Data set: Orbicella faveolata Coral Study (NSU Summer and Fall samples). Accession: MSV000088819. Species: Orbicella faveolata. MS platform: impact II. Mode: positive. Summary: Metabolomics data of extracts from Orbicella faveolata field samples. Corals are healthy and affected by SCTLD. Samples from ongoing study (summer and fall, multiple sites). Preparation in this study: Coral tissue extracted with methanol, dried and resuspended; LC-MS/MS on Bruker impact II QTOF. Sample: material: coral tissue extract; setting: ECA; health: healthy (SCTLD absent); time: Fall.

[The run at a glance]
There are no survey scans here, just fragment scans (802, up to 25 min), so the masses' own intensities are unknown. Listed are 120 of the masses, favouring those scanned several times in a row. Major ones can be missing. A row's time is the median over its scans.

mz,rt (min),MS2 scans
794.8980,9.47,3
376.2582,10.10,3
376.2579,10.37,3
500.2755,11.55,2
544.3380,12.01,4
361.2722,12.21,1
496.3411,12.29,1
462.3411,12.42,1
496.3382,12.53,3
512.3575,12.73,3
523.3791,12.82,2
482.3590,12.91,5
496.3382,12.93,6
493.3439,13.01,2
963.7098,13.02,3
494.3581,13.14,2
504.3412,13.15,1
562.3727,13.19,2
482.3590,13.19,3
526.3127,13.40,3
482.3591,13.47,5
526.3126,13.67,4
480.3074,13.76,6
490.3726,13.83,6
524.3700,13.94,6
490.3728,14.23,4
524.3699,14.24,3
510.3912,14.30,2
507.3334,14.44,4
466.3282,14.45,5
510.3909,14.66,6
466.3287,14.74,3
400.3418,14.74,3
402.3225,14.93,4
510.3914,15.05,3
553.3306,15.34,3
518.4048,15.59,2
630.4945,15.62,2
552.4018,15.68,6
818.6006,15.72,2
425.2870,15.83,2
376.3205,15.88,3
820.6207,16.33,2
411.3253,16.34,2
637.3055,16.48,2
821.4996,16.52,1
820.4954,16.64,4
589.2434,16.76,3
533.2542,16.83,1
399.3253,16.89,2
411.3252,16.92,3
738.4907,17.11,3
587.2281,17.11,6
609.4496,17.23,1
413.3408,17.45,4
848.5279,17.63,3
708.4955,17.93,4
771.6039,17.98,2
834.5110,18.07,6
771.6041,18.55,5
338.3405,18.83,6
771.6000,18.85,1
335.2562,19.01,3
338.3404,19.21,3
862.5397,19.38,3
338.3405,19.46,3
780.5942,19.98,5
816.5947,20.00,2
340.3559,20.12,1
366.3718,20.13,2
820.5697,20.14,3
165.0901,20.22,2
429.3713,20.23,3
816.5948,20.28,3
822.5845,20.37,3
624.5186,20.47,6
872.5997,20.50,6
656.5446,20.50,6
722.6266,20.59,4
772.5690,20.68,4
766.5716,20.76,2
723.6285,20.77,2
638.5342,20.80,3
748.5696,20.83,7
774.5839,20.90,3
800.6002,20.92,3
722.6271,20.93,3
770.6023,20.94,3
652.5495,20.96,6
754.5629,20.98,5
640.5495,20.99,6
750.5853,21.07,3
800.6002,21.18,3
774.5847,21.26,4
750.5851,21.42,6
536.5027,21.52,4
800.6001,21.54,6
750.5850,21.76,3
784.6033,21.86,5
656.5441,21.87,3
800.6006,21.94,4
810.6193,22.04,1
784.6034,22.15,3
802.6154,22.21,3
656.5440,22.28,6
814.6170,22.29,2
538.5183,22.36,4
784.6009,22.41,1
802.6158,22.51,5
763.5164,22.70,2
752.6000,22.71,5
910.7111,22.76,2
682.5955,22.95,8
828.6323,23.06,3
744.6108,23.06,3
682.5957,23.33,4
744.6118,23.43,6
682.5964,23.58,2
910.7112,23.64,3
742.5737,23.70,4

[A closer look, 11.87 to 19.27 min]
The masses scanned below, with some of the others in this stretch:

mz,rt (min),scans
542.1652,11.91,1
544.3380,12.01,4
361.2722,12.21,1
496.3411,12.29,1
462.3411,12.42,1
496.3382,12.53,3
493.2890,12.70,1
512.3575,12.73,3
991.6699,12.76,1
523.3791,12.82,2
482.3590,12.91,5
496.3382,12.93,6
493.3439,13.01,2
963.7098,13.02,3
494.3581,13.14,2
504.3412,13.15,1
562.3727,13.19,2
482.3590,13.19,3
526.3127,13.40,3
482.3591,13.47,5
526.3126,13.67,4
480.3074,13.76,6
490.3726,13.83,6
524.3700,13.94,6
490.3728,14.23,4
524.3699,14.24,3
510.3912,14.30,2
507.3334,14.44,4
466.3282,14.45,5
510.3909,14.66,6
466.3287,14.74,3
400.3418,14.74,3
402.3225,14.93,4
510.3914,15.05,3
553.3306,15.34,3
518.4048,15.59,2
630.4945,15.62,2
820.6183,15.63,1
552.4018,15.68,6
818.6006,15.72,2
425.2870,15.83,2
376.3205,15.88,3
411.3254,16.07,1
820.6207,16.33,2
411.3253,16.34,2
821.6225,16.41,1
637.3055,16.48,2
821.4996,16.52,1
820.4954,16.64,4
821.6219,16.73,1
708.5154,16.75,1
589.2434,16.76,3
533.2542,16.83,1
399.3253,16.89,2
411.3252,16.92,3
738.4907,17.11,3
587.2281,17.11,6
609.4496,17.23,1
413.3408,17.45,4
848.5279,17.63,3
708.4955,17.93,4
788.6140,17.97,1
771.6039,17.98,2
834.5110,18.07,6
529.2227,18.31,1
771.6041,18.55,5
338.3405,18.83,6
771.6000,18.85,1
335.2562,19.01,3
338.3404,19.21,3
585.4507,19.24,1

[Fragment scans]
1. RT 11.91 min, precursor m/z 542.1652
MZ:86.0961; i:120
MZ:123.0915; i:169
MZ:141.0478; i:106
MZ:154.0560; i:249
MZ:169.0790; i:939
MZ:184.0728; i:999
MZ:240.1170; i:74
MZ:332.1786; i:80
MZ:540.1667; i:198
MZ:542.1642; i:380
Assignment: Fragments with one fitting formula: 123.0915 C7H11N2+, 86.0961 C5H12N+.

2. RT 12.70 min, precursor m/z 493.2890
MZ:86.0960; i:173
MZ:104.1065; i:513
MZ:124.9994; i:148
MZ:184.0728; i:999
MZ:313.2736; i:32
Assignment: Fragments with one fitting formula: 104.1065 C5H14NO+, 86.0960 C5H12N+.

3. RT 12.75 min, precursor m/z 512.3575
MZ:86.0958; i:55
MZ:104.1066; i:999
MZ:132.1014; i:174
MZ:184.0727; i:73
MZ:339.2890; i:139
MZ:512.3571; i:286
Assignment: [M+H]+ of C28H49NO7; a weak lead is LDGCC 18:3, CCC=CCC=CCC=CCCCCCCCC(=O)OCC(O)COC(OCC[N+](C)(C)C)C(=O)[O-] or something close to it. A better scan would help confirm this.
Candidates for C28H49NO7 [M+H]+, with the chance of each:
  LDGCC 18:3, CCC=CCC=CCC=CCCCCCCCC(=O)OCC(O)COC(OCC[N+](C)(C)C)C(=O)[O-] (0.25)
  not listed (0.75)
Peak assignments:
  512.3571 C28H50NO7+ (precursor)
  339.2890 C21H39O3+
  132.1014 C6H14NO2+
  104.1066 C5H14NO+
  86.0958 C5H12N+

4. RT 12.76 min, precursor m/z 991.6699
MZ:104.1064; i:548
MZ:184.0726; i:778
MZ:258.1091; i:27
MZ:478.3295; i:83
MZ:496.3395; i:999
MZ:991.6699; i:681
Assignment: Ion formula probably C48H101N2O14P2+. Likely class: Glycerophospholipids.
Peak assignments:
  991.6699 C48H101N2O14P2+ (precursor)
  104.1064 C5H14NO+

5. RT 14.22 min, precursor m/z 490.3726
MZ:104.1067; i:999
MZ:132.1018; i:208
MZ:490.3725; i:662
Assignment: Likely LDGCC 16:0, CCCCCCCCCCCCCCCC(=O)OCC(O)COC(OCC[N+](C)(C)C)C(=O)[O-] or a close isomer (C26H51NO7, [M+H]+).
Peak assignments:
  490.3725 C26H52NO7+ (precursor)
  132.1018 C6H14NO2+
  104.1067 C5H14NO+

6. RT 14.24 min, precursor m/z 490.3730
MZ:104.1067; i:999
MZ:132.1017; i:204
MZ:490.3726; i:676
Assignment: Likely LDGCC 16:0, CCCCCCCCCCCCCCCC(=O)OCC(O)COC(OCC[N+](C)(C)C)C(=O)[O-] or a close isomer (C26H51NO7, [M+H]+).
Peak assignments:
  490.3726 C26H52NO7+ (precursor)
  132.1017 C6H14NO2+
  104.1067 C5H14NO+

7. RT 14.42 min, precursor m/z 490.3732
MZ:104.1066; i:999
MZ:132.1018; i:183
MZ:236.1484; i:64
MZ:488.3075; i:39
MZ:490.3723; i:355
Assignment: Likely LDGCC 16:0, CCCCCCCCCCCCCCCC(=O)OCC(O)COC(OCC[N+](C)(C)C)C(=O)[O-] or a close isomer (C26H51NO7, [M+H]+).
Peak assignments:
  490.3723 C26H52NO7+ (precursor)
  236.1484 C10H22NO5+
  132.1018 C6H14NO2+
  104.1066 C5H14NO+

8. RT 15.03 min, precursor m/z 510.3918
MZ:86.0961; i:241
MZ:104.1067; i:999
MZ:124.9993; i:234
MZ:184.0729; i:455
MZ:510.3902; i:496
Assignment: Probably LPC O-18:0, C26H56NO6P, as [M+H]+.
Peak assignments:
  510.3902 C26H57NO6P+ (precursor)
  124.9993 C2H6O4P+
  104.1067 C5H14NO+
  86.0961 C5H12N+

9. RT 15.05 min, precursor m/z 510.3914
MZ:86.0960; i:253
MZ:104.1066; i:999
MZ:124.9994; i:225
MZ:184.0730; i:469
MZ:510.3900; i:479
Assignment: Probably LPC O-18:0, C26H56NO6P, as [M+H]+.
Peak assignments:
  510.3900 C26H57NO6P+ (precursor)
  124.9994 C2H6O4P+
  104.1066 C5H14NO+
  86.0960 C5H12N+

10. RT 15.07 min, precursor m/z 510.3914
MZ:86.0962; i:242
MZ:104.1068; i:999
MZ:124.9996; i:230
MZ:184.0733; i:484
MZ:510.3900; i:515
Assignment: Probably LPC O-18:0, C26H56NO6P, as [M+H]+.
Peak assignments:
  510.3900 C26H57NO6P+ (precursor)
  124.9996 C2H6O4P+
  104.1068 C5H14NO+
  86.0962 C5H12N+

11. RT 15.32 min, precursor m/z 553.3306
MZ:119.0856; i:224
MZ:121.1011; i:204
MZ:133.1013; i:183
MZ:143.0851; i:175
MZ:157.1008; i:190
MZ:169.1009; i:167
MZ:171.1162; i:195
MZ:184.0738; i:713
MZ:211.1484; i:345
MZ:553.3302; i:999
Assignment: Fragments with one fitting formula: 171.1162 C13H15+, 169.1009 C13H13+, 157.1008 C12H13+, 143.0851 C11H11+, 133.1013 C10H13+, 121.1011 C9H13+, 119.0856 C9H11+.

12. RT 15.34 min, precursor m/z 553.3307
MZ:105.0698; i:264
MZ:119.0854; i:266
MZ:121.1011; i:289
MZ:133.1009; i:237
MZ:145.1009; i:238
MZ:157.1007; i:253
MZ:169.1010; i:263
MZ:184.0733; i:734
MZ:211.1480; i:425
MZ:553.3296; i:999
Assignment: Fragments with one fitting formula: 169.1010 C13H13+, 157.1007 C12H13+, 145.1009 C11H13+, 133.1009 C10H13+, 121.1011 C9H13+, 119.0854 C9H11+, 105.0698 C8H9+.

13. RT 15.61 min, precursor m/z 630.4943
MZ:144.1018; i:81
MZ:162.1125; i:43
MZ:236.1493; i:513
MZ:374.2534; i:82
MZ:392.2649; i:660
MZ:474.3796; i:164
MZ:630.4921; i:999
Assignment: Ion formula probably C35H68NO8+.
Peak assignments:
  630.4921 C35H68NO8+ (precursor)
  474.3796 C26H52NO6+
  392.2649 C19H38NO7+
  374.2534 C19H36NO6+
  236.1493 C10H22NO5+
  162.1125 C7H16NO3+
  144.1018 C7H14NO2+

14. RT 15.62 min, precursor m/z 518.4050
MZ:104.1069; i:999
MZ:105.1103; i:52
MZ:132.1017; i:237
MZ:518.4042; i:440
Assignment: [M+H]+ of C28H55NO7; a weak lead is LDGCC 18:0, CCCCCCCCCCCCCCCCCC(=O)OCC(O)COC(OCC[N+](C)(C)C)C(=O)[O-] or something close to it.
Peak assignments:
  518.4042 C28H56NO7+ (precursor)
  132.1017 C6H14NO2+
  104.1069 C5H14NO+

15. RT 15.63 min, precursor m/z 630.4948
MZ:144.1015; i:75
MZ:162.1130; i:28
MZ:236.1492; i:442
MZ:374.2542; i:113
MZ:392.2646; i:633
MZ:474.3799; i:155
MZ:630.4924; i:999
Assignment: Ion formula probably C35H68NO8+.
Peak assignments:
  630.4924 C35H68NO8+ (precursor)
  474.3799 C26H52NO6+
  392.2646 C19H38NO7+
  374.2542 C19H36NO6+
  236.1492 C10H22NO5+
  162.1130 C7H16NO3+
  144.1015 C7H14NO2+

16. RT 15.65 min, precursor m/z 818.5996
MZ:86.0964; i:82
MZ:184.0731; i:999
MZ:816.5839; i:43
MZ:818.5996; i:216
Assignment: Tentatively the lipid PC O-40:7 (C48H84NO7P, [M+H]+).
Peak assignments:
  818.5996 C48H85NO7P+ (precursor)
  86.0964 C5H12N+

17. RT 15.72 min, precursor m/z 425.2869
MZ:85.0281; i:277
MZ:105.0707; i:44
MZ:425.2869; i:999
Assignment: Ion formula probably C22H42NaO6+. This ion alone may not settle the call.
Peak assignments:
  425.2869 C22H42NaO6+ (precursor)
  85.0281 C4H5O2+

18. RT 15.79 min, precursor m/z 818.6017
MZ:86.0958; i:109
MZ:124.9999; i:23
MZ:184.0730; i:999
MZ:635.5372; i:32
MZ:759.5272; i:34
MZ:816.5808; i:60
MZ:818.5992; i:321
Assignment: Likely formula C48H84NO7P ([M+H]+, ion C48H85NO7P+).
Peak assignments:
  818.5992 C48H85NO7P+ (precursor)
  86.0958 C5H12N+

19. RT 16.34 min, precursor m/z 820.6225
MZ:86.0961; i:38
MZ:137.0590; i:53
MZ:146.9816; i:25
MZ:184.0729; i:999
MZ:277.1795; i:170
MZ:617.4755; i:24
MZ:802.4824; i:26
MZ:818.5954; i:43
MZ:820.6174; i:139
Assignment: Likely formula C48H86NO7P ([M+H]+, ion C48H87NO7P+).
Peak assignments:
  820.6174 C48H87NO7P+ (precursor)
  277.1795 C17H25O3+
  137.0590 C8H9O2+

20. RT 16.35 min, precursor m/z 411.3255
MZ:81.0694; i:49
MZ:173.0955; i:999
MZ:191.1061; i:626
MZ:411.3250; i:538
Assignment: Ion formula probably C28H43O2+.
Candidates for C28H42O2 [M+H]+, with the chance of each:
  (6alpha,22E)-6-Hydroxy-4,7,22-ergostatrien-3-one, CC(C)C(C)C=CC(C)C1CCC2C3=CC(O)C4=CC(=O)CCC4(C)C3CCC21C (0.33)
  CC(C)C(C)C=CC(C)C1CCC2C3=CC(=O)C4(O)CC=CCC4(C)C3CCC21C (0.09)
  CC(C)=C(C)CCC(C)C1CCC2C3C4OC4C4=CC(=O)CCC4(C)C3CCC12C (0.08)
  not listed (0.50)
Peak assignments:
  411.3250 C28H43O2+ (precursor)
  191.1061 C12H15O2+
  173.0955 C12H13O+
  81.0694 C6H9+

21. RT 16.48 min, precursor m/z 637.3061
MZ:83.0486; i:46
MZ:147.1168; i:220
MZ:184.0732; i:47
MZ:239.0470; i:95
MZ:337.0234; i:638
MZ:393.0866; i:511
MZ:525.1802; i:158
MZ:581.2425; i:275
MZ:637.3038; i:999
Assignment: Tentatively CC(C)(C)c1ccc(OP2(=O)OCC3(CO2)COP(=O)(Oc2ccc(C(C)(C)C)cc2C(C)(C)C)OC3)c(C(C)(C)C)c1 (C33H50O8P2, [M+H]+).
Candidates for C33H50O8P2 [M+H]+, with the chance of each:
  CC(C)(C)c1ccc(OP2(=O)OCC3(CO2)COP(=O)(Oc2ccc(C(C)(C)C)cc2C(C)(C)C)OC3)c(C(C)(C)C)c1 (0.63)
  not listed (0.37)
Peak assignments:
  637.3038 C33H51O8P2+ (precursor)
  581.2425 C29H43O8P2+ loss of C4H8
  525.1802 C25H35O8P2+
  393.0866 C15H23O8P2+
  337.0234 C11H15O8P2+
  239.0470 C11H12O4P+
  147.1168 C11H15+
  83.0486 C5H7O+

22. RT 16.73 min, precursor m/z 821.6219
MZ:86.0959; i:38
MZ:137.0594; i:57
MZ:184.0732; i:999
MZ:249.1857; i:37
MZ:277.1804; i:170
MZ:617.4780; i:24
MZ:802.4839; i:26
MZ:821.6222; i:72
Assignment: Probably PC O-40:6, C48H86NO7P, as [M+H]+. What was isolated is the M+1 isotope of that ion.

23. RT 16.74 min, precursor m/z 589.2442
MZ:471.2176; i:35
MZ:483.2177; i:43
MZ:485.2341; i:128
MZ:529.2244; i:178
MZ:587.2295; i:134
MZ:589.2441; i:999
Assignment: Ion formula probably C35H33N4O5+.

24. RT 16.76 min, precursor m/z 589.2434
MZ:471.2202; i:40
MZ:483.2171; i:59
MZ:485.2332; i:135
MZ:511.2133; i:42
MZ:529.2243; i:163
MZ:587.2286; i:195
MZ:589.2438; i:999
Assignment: Ion formula probably C35H33N4O5+.

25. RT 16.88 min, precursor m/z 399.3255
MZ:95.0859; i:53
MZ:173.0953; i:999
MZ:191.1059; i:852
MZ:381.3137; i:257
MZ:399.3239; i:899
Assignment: Likely formula C27H42O2 ([M+H]+, ion C27H43O2+).
Candidates for C27H42O2 [M+H]+, with the chance of each:
  CC(C)CCCC(C)C1CCC2C3=C(CCC21C)C1(C)CCC(O)CC1=CC3=O (0.44)
  CC1=C(C=CC2=CCCC3(C)C2CCC3C(C)CCCC(C)C)CC(O)CC1=O (0.06)
  not listed (0.50)
Peak assignments:
  399.3239 C27H43O2+ (precursor)
  381.3137 C27H41O+ loss of H2O
  191.1059 C12H15O2+
  173.0953 C12H13O+
  95.0859 C7H11+

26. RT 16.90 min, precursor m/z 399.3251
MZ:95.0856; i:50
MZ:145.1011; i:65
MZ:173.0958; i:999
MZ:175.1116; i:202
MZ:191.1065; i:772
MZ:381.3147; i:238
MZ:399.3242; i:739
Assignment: Ion formula C27H43O2+; adduct and structure open. Likely class: Steroids and steroid derivatives.
Peak assignments:
  399.3242 C27H43O2+ (precursor)
  381.3147 C27H41O+ loss of H2O
  191.1065 C12H15O2+
  175.1116 C12H15O+
  173.0958 C12H13O+
  145.1011 C11H13+
  95.0856 C7H11+

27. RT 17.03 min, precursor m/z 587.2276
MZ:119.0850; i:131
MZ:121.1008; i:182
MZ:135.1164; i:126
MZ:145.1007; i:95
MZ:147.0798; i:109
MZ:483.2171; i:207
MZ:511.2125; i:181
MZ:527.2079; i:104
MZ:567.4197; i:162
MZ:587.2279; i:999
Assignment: Ion formula probably C35H31N4O5+. A better scan would help confirm this.
Candidates for C35H30N4O5 [M+H]+, with the chance of each:
  C=CC1=C(C)c2cc3[nH]c(c(C=CC(=O)O)c3C)c3c4nc(cc5[nH]c(cc1n2)c(C)c5C=C)C(C)=C4C(=O)C3C(=O)OC (0.27)
  not listed (0.73)
Peak assignments:
  587.2279 C35H31N4O5+ (precursor)
  511.2125 C33H27N4O2+ loss of C2H4O3
  147.0798 C10H11O+
  145.1007 C11H13+
  135.1164 C10H15+
  121.1008 C9H13+
  119.0850 C9H11+

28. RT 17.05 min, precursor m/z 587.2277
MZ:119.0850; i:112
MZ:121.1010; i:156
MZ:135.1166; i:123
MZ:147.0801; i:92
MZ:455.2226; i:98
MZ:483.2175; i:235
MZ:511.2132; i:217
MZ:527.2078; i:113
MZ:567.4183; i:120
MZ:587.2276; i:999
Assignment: Ion formula probably C35H31N4O5+. A better scan would help confirm this.
Candidates for C35H30N4O5 [M+H]+, with the chance of each:
  C=CC1=C(C)c2cc3[nH]c(c(C=CC(=O)O)c3C)c3c4nc(cc5[nH]c(cc1n2)c(C)c5C=C)C(C)=C4C(=O)C3C(=O)OC (0.27)
  not listed (0.73)
Peak assignments:
  587.2276 C35H31N4O5+ (precursor)
  527.2078 C33H27N4O3+ loss of C2H4O2
  147.0801 C10H11O+
  135.1166 C10H15+
  121.1010 C9H13+
  119.0850 C9H11+

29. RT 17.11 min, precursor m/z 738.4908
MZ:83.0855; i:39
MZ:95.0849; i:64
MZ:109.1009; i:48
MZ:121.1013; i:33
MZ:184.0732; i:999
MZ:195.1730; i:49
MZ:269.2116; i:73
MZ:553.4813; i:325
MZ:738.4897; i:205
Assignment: Fragments with one fitting formula: 95.0849 C7H11+. Candidate ion formulas, none certain: C44H68NO8+, score 0.46; C37H73NO11P+, score 0.23.

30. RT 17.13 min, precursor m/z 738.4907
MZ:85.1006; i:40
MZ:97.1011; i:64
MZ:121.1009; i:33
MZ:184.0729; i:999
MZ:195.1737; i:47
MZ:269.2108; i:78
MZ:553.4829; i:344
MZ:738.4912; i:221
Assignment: Fragments with one fitting formula: 97.1011 C7H13+. Candidate ion formulas, none certain: C44H68NO8+, score 0.37; C37H73NO11P+, score 0.23.

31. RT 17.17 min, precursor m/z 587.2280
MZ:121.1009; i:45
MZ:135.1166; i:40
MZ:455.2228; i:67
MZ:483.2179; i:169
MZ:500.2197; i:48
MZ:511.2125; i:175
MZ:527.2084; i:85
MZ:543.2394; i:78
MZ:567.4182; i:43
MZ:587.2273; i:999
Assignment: Ion formula probably C35H31N4O5+. A better scan would help confirm this.
Candidates for C35H30N4O5 [M+H]+, with the chance of each:
  C=CC1=C(C)c2cc3[nH]c(c(C=CC(=O)O)c3C)c3c4nc(cc5[nH]c(cc1n2)c(C)c5C=C)C(C)=C4C(=O)C3C(=O)OC (0.27)
  not listed (0.73)
Peak assignments:
  587.2273 C35H31N4O5+ (precursor)
  543.2394 C34H31N4O3+ loss of CO2
  511.2125 C33H27N4O2+ loss of C2H4O3
  500.2197 C34H30NO3+ loss of CHN3O2
  483.2179 C32H27N4O+
  135.1166 C10H15+
  121.1009 C9H13+

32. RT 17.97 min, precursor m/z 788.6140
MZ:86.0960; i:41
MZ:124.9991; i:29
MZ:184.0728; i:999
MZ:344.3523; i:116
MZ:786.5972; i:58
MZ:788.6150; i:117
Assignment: [M+H]+ of PC 36:1, C44H86NO8P (rule-based lipid annotation).
Peak assignments:
  788.6150 C44H87NO8P+ (precursor)
  344.3523 C21H46NO2+
  86.0960 C5H12N+

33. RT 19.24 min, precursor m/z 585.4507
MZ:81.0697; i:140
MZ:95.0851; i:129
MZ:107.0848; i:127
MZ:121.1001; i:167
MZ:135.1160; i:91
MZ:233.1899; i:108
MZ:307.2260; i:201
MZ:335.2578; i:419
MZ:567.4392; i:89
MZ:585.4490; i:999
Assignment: Ion formula C37H61O5+; adduct and structure open.
Peak assignments:
  585.4490 C37H61O5+ (precursor)
  567.4392 C37H59O4+ loss of H2O
  335.2578 C21H35O3+
  307.2260 C19H31O3+
  233.1899 C16H25O+
  135.1160 C10H15+
  121.1001 C9H13+
  107.0848 C8H11+
  95.0851 C7H11+
  81.0697 C6H9+

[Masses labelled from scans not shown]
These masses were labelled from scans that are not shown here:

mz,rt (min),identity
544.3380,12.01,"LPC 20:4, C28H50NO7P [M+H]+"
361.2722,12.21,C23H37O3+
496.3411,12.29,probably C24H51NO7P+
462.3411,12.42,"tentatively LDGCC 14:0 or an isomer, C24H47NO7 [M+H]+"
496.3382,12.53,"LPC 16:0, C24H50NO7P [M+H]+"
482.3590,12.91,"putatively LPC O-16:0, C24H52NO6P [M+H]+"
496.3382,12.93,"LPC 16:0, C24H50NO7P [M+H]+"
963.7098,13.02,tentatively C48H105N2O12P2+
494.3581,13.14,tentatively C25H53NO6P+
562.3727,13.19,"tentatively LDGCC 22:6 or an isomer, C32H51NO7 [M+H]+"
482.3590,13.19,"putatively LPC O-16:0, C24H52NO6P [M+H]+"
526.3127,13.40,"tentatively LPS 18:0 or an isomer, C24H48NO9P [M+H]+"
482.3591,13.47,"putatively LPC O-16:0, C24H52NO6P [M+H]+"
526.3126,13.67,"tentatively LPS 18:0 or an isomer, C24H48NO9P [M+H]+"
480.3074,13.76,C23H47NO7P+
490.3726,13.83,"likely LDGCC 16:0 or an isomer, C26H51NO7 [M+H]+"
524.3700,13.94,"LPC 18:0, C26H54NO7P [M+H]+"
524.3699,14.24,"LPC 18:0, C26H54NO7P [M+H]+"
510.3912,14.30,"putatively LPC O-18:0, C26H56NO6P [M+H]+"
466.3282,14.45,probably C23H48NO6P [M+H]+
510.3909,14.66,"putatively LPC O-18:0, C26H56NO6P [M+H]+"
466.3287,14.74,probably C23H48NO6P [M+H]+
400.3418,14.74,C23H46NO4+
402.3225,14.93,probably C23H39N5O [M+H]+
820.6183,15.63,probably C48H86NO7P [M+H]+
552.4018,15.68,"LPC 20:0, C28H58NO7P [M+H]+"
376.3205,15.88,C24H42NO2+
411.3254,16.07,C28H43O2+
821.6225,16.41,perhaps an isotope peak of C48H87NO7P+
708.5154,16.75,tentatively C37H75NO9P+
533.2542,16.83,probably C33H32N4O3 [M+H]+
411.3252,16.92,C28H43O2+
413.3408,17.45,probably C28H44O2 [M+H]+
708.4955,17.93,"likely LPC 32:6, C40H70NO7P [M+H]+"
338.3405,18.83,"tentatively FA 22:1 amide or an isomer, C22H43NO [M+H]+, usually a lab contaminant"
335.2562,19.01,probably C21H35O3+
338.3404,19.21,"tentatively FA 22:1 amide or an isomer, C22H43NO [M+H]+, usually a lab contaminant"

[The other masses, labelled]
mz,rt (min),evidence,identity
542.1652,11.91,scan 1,unknown
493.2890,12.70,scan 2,unknown
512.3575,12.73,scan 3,"tentatively LDGCC 18:3 or an isomer, C28H49NO7 [M+H]+"
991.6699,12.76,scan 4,tentatively C48H101N2O14P2+
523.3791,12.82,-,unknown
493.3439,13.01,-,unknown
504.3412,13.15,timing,probably [M+Na]+ of the molecule that gives 482.3590 (putatively LPC O-16:0)
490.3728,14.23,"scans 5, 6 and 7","likely LDGCC 16:0 or an isomer, C26H51NO7 [M+H]+"
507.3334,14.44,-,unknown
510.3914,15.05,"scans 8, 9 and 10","likely LPC O-18:0, C26H56NO6P [M+H]+"
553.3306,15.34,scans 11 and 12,unknown
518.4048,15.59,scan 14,"tentatively LDGCC 18:0 or an isomer, C28H55NO7 [M+H]+"
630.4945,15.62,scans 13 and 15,tentatively C35H68NO8+
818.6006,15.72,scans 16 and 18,"tentatively PC O-40:7, C48H84NO7P [M+H]+"
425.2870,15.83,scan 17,tentatively C22H42NaO6+
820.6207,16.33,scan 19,probably C48H86NO7P [M+H]+
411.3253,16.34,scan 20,tentatively C28H43O2+
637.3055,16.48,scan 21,"tentatively CC(C)(C)c1ccc(OP2(=O)OCC3(CO2)COP(=O)(Oc2ccc(C(C)(C)C)cc2C(C)(C)C)OC3)c(C(C)(C)C)c1, C33H50O8P2 [M+H]+, usually a lab contaminant"
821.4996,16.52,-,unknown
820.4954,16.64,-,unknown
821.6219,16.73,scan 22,perhaps an isotope peak of C48H87NO7P+
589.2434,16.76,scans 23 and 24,tentatively C35H33N4O5+
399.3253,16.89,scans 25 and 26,probably C27H42O2 [M+H]+
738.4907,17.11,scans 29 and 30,unknown
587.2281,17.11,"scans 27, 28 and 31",tentatively C35H31N4O5+
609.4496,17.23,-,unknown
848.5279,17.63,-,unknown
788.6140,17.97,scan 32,"PC 36:1, C44H86NO8P [M+H]+"
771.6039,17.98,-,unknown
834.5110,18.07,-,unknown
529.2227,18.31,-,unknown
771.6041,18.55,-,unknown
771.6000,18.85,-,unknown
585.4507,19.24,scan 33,C37H61O5+

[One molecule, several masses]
- At 13.19 min, 2 masses probably come from one molecule, putatively LPC O-16:0 (C24H52NO6P): 482.3590 [M+H]+ and 504.3412 [M+Na]+.